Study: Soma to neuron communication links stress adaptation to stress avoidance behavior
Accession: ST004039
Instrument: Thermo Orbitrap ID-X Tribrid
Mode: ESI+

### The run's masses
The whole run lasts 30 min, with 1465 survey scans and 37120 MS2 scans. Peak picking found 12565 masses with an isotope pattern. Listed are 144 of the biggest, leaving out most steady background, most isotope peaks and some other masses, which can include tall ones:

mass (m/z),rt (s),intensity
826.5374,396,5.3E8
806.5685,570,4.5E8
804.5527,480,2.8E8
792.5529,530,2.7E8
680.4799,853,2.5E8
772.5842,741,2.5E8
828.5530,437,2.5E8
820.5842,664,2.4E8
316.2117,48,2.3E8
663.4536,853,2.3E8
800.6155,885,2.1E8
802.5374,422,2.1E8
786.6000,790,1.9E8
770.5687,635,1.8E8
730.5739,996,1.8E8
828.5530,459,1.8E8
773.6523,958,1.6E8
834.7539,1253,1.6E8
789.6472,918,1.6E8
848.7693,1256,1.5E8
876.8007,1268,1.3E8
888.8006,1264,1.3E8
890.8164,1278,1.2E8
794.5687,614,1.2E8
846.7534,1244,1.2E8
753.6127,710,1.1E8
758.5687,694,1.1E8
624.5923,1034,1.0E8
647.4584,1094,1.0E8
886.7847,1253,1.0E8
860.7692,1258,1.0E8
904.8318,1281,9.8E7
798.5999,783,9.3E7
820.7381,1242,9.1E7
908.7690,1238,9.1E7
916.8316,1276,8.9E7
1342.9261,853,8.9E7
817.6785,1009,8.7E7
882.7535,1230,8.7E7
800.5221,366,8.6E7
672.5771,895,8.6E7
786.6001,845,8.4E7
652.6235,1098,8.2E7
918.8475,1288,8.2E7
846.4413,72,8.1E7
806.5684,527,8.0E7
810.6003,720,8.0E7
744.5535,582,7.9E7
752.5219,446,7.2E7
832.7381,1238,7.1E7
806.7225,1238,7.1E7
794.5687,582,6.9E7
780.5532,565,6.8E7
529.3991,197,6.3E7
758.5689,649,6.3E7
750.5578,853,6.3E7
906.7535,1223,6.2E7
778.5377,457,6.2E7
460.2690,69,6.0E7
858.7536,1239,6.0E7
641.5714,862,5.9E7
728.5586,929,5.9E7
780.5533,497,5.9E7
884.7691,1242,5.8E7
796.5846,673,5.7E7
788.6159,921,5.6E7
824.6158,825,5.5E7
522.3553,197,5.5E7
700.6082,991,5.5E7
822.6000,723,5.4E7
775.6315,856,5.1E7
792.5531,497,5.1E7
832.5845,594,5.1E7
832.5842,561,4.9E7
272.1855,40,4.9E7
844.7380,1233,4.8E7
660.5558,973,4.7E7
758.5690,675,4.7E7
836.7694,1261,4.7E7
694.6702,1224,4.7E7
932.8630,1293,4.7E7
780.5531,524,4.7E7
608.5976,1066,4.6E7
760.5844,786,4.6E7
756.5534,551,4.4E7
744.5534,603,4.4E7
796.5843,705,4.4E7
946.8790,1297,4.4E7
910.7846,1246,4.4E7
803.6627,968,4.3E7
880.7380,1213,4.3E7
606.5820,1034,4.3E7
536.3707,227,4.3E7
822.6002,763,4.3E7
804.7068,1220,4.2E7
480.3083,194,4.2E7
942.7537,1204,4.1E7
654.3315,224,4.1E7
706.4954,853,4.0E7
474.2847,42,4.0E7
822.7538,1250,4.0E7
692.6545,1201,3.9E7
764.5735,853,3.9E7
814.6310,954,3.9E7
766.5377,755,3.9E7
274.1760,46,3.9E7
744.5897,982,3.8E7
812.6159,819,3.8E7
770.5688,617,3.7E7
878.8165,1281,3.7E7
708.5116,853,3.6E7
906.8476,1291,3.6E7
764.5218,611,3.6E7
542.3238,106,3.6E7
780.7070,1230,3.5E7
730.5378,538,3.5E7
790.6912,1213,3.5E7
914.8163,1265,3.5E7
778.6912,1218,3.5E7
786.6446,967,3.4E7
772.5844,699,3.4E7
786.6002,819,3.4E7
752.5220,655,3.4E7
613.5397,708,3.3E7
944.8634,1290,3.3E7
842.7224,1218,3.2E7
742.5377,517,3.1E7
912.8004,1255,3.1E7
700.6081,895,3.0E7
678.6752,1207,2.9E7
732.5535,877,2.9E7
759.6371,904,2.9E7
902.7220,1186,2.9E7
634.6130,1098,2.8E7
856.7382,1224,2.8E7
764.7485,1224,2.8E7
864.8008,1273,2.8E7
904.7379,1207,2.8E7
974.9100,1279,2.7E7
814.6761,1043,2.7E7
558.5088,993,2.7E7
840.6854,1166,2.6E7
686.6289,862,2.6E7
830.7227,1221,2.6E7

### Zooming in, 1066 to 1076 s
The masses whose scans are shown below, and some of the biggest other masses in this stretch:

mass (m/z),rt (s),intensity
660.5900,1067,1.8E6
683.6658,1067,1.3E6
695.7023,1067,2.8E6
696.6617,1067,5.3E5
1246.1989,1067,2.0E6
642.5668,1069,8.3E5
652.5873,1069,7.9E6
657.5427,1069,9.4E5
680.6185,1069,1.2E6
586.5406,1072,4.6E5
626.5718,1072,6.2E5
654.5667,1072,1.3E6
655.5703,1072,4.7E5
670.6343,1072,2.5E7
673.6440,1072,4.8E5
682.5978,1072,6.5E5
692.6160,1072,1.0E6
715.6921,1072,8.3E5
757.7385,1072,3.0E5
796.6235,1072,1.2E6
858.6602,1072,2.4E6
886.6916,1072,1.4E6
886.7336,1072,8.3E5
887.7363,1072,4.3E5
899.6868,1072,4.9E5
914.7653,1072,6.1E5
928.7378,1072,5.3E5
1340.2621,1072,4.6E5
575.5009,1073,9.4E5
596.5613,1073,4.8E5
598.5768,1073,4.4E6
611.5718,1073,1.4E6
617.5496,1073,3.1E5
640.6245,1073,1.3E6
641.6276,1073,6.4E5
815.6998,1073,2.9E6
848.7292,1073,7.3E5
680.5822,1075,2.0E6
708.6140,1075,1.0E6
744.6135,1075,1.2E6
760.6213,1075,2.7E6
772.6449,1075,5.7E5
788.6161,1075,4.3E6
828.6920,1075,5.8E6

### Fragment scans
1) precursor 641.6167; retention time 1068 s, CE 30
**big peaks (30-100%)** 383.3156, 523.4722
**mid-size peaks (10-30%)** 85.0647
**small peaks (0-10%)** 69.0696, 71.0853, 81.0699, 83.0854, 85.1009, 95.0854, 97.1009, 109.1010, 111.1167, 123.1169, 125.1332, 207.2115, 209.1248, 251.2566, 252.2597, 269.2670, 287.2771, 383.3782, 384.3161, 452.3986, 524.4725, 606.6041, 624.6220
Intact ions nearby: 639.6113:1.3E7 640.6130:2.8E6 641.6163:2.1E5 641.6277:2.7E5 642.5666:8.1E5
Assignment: Low-mass fragments fit 123.1169 C9H15+, 111.1167 C8H15+, 109.1010 C8H13+, 97.1009 C7H13+, 95.0854 C7H11+, 85.0647 C5H9O+, 83.0854 C6H11+, 81.0699 C6H9+. The spectrum may be mixed.

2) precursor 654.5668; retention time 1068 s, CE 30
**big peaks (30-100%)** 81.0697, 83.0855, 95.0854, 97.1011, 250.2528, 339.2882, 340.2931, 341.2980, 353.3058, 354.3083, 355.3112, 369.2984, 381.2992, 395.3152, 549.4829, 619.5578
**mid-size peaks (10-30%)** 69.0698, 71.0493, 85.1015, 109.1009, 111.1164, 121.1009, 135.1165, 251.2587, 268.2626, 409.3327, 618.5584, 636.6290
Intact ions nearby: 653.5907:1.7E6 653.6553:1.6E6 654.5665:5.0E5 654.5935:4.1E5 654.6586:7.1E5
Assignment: Tentative composition C39H76NO6+. Confidence 0.72. The spectrum may be mixed.
Annotated peaks:
- 69.0698 C5H9+
- 71.0493 C4H7O+
- 81.0697 C6H9+
- 83.0855 C6H11+
- 85.1015 C6H13+
- 95.0854 C7H11+
- 97.1011 C7H13+
- 109.1009 C8H13+
- 111.1164 C8H15+
- 121.1009 C9H13+
- 135.1165 C10H15+
- 250.2528 C17H32N+
- 268.2626 C17H34NO+
- 339.2882 C21H39O3+
- 369.2984 C22H41O4+
- 381.2992 C23H41O4+
- 395.3152 C24H43O4+

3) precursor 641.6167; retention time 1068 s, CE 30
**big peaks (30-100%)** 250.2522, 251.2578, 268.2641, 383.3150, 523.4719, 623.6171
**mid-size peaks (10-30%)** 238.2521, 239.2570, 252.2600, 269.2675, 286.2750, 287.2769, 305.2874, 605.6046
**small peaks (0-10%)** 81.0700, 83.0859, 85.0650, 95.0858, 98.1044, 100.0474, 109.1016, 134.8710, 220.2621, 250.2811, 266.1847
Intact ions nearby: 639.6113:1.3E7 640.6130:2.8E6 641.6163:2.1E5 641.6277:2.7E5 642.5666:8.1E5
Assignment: Low-mass fragments fit 95.0858 C7H11+, 85.0650 C5H9O+, 81.0700 C6H9+. The spectrum may be mixed.

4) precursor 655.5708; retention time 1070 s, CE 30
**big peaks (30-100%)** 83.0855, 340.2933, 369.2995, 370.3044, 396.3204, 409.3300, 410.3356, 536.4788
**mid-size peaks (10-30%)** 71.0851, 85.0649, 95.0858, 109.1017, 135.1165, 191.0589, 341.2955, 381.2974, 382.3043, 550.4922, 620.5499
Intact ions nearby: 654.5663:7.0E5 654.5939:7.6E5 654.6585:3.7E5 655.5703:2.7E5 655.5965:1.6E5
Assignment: Tentative composition C39H76NO6+. What was isolated is the M+1 isotope of that ion.

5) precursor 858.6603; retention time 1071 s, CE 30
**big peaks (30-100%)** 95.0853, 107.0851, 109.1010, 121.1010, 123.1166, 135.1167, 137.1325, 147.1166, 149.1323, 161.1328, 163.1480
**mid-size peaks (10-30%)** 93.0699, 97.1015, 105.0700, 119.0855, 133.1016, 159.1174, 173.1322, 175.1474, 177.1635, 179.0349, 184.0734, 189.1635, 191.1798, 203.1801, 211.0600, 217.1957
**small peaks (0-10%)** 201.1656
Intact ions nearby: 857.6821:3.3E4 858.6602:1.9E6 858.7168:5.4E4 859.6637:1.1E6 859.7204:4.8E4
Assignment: Ion C55H88NO6+, likely [M+NH4]+ of C55H84O6; structure open. Confidence 0.88.
Annotated peaks:
- 93.0699 C7H9+
- 95.0853 C7H11+
- 97.1015 C7H13+
- 105.0700 C8H9+
- 107.0851 C8H11+
- 109.1010 C8H13+
- 119.0855 C9H11+
- 121.1010 C9H13+
- 123.1166 C9H15+
- 133.1016 C10H13+
- 135.1167 C10H15+
- 137.1325 C10H17+
- 147.1166 C11H15+
- 149.1323 C11H17+
- 159.1174 C12H15+
- 161.1328 C12H17+
- 163.1480 C12H19+
- 173.1322 C13H17+
- 175.1474 C13H19+
- 177.1635 C13H21+
- 189.1635 C14H21+
- 191.1798 C14H23+
- 211.0600 C10H11O5+

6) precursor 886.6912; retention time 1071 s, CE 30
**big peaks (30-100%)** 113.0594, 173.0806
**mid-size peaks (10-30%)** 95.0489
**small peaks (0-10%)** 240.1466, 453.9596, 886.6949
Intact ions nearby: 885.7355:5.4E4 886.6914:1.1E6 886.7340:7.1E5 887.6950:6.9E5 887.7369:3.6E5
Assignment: Low-mass fragments fit 173.0806 C8H13O4+, 113.0594 C6H9O2+, 95.0489 C6H7O+.

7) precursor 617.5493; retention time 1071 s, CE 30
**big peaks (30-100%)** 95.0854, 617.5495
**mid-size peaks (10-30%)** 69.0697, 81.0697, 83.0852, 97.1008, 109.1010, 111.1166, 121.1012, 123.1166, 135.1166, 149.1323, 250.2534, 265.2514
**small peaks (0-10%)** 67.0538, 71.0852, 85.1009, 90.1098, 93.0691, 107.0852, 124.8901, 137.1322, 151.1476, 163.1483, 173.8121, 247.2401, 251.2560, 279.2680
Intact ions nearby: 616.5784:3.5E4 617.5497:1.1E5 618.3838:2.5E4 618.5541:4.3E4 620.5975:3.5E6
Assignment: Tentative composition C40H73O4+.
Annotated peaks:
- 67.0538 C5H7+
- 69.0697 C5H9+
- 71.0852 C5H11+
- 81.0697 C6H9+
- 83.0852 C6H11+
- 85.1009 C6H13+
- 93.0691 C7H9+
- 95.0854 C7H11+
- 97.1008 C7H13+
- 107.0852 C8H11+
- 109.1010 C8H13+
- 111.1166 C8H15+
- 121.1012 C9H13+
- 123.1166 C9H15+
- 135.1166 C10H15+
- 137.1322 C10H17+
- 149.1323 C11H17+
- 151.1476 C11H19+
- 163.1483 C12H19+
- 265.2514 C18H33O+
- 279.2680 C19H35O+
- 617.5495 C40H73O4+ precursor

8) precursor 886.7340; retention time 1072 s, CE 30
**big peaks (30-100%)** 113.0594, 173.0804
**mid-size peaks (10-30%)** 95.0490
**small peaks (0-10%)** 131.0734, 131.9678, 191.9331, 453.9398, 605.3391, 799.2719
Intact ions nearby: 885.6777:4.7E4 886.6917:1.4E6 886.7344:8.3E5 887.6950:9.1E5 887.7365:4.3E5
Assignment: Tentative composition C50H101N3O7P+. This ion alone may not settle the call. Confidence 0.70. The spectrum may be mixed.
Annotated peaks:
- 95.0490 C6H7O+
- 113.0594 C6H9O2+
- 173.0804 C8H13O4+

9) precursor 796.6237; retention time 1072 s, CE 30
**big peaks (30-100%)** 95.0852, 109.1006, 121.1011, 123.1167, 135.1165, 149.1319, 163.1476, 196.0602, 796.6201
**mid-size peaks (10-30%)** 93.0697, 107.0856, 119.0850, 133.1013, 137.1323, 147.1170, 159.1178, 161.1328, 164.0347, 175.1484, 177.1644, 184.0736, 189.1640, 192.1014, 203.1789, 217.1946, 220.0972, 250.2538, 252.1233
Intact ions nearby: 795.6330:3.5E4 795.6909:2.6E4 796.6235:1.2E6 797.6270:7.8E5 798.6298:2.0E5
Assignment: Low-mass fragments fit 163.1476 C12H19+, 149.1319 C11H17+, 137.1323 C10H17+, 135.1165 C10H15+, 133.1013 C10H13+, 123.1167 C9H15+, 121.1011 C9H13+, 119.0850 C9H11+, 109.1006 C8H13+, 107.0856 C8H11+, 95.0852 C7H11+, 93.0697 C7H9+.

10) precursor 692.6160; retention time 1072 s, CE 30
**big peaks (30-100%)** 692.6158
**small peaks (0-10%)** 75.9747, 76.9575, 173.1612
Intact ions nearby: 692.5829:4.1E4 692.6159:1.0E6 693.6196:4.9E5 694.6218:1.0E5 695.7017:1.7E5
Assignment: Ion formula C41H83NNaO5+; adduct and structure open. This ion alone may not settle the call.

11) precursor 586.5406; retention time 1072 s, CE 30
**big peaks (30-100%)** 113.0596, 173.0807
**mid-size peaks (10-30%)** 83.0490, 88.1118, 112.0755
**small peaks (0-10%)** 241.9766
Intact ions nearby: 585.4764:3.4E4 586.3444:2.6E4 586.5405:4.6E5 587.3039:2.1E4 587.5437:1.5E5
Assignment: Tentative composition C35H72NO5+. This scan alone may not settle the call. Confidence 0.83.
Annotated peaks:
- 83.0490 C5H7O+
- 113.0596 C6H9O2+
- 173.0807 C8H13O4+

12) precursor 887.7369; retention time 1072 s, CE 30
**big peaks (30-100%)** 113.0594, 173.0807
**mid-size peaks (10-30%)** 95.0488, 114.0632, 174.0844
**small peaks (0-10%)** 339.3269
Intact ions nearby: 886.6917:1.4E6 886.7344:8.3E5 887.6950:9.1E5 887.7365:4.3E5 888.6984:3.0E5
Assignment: Low-mass fragments fit 173.0807 C8H13O4+, 113.0594 C6H9O2+, 95.0488 C6H7O+. The spectrum may be mixed.

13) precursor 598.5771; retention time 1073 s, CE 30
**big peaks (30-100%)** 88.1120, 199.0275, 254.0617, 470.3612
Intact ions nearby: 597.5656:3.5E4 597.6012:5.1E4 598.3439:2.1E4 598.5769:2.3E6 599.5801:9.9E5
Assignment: Tentative composition C37H76NO4+. This scan alone may not settle the call.

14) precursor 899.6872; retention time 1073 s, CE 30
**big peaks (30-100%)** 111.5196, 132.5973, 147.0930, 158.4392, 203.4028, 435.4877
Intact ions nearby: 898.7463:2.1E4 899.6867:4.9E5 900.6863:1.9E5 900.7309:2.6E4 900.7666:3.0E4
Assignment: Tentative composition C57H91N2O6+. This ion alone may not settle the call. Much of the strong signal is not assigned to this ion.

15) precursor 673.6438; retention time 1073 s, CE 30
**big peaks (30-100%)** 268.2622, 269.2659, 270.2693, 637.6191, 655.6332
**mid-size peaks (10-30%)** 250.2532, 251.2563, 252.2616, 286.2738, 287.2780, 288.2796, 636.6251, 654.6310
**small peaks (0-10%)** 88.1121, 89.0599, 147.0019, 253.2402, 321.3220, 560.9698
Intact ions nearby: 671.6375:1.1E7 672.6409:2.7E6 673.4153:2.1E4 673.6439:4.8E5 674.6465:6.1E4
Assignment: Neutral losses: H2O to 655.6332. Low-mass fragments fit 89.0599 C4H9O2+, 88.1121 C5H14N+.

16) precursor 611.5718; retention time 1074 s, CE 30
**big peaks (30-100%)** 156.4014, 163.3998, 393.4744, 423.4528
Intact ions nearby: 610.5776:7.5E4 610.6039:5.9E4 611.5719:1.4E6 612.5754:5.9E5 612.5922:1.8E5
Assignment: Tentative composition C37H75N2O4+. This ion alone may not settle the call.

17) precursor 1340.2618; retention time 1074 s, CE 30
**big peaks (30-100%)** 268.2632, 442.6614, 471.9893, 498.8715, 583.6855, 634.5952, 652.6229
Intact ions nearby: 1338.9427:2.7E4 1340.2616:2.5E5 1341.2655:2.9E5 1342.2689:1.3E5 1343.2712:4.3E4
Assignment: Ion formula C82H167N2O10+; adduct and structure open. This ion alone may not settle the call. Much of the strong signal is not assigned to this ion.

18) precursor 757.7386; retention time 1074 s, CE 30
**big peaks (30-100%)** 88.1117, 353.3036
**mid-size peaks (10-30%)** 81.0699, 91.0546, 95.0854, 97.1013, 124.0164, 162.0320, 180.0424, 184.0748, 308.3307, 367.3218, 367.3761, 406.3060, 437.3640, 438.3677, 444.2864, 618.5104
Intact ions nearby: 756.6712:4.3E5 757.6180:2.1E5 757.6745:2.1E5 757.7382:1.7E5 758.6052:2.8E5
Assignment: Candidate ion formulas, none certain: C46H97N2O5+ 0.79. If C46H97N2O5+: peaks explained: 353.3036 C22H41O3+, 308.3307 C21H42N+, 97.1013 C7H13+, 95.0854 C7H11+, 91.0546 C7H7+, 88.1117 C5H14N+, 81.0699 C6H9+. The spectrum may be mixed.

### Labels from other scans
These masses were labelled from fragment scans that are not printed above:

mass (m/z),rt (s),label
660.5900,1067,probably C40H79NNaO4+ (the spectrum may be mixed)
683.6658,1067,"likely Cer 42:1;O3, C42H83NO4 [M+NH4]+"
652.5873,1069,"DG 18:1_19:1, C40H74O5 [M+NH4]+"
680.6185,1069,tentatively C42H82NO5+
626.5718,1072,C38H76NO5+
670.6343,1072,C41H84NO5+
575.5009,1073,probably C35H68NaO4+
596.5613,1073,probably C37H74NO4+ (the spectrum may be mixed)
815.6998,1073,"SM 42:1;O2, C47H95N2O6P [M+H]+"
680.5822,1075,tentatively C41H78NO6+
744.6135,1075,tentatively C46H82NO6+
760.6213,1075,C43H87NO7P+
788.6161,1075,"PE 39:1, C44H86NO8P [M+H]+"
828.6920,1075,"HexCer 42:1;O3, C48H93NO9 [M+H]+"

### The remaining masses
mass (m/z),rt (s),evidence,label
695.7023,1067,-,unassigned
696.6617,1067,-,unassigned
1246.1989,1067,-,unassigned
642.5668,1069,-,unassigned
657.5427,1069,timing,probably [M+Na]+ of the molecule that gives 652.5873 (DG 18:1_19:1)
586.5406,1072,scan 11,tentatively C35H72NO5+
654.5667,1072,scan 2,tentatively C39H76NO6+ (the spectrum may be mixed)
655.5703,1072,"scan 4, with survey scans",probably an isotope peak of 654.5667
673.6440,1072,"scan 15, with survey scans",probably an isotope peak of 670.6343
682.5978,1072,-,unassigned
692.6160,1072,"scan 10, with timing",probably [M+Na]+ of the molecule that gives 670.6343 (C41H83NO5)
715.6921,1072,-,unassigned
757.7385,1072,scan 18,unassigned
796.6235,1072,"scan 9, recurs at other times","unassigned (perhaps background, or a peak's tail)"
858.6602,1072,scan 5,probably C55H84O6 [M+NH4]+
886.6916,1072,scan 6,unassigned
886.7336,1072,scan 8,tentatively C50H101N3O7P+ (the spectrum may be mixed)
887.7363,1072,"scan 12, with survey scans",probably an isotope peak of 886.7336
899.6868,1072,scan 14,tentatively C57H91N2O6+ (the spectrum may be mixed)
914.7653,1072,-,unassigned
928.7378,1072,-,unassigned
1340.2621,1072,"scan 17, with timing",probably [2M+H]+ of the molecule that gives 670.6343 (C41H83NO5)
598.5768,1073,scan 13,tentatively C37H76NO4+
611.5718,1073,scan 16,tentatively C37H75N2O4+
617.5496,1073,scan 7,tentatively C40H73O4+
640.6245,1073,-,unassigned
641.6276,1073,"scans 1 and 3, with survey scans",probably an isotope peak of 640.6245
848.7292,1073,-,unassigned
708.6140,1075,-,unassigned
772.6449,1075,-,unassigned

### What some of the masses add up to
- At 1069 s, 2 masses probably come from one molecule, DG 18:1_19:1 (C40H74O5): 652.5873 [M+NH4]+ and 657.5427 [M+Na]+.
- At 1072 s, 3 masses probably come from one molecule, C41H83NO5: 670.6343 [M+H]+, 692.6160 [M+Na]+ and 1340.2621 [2M+H]+.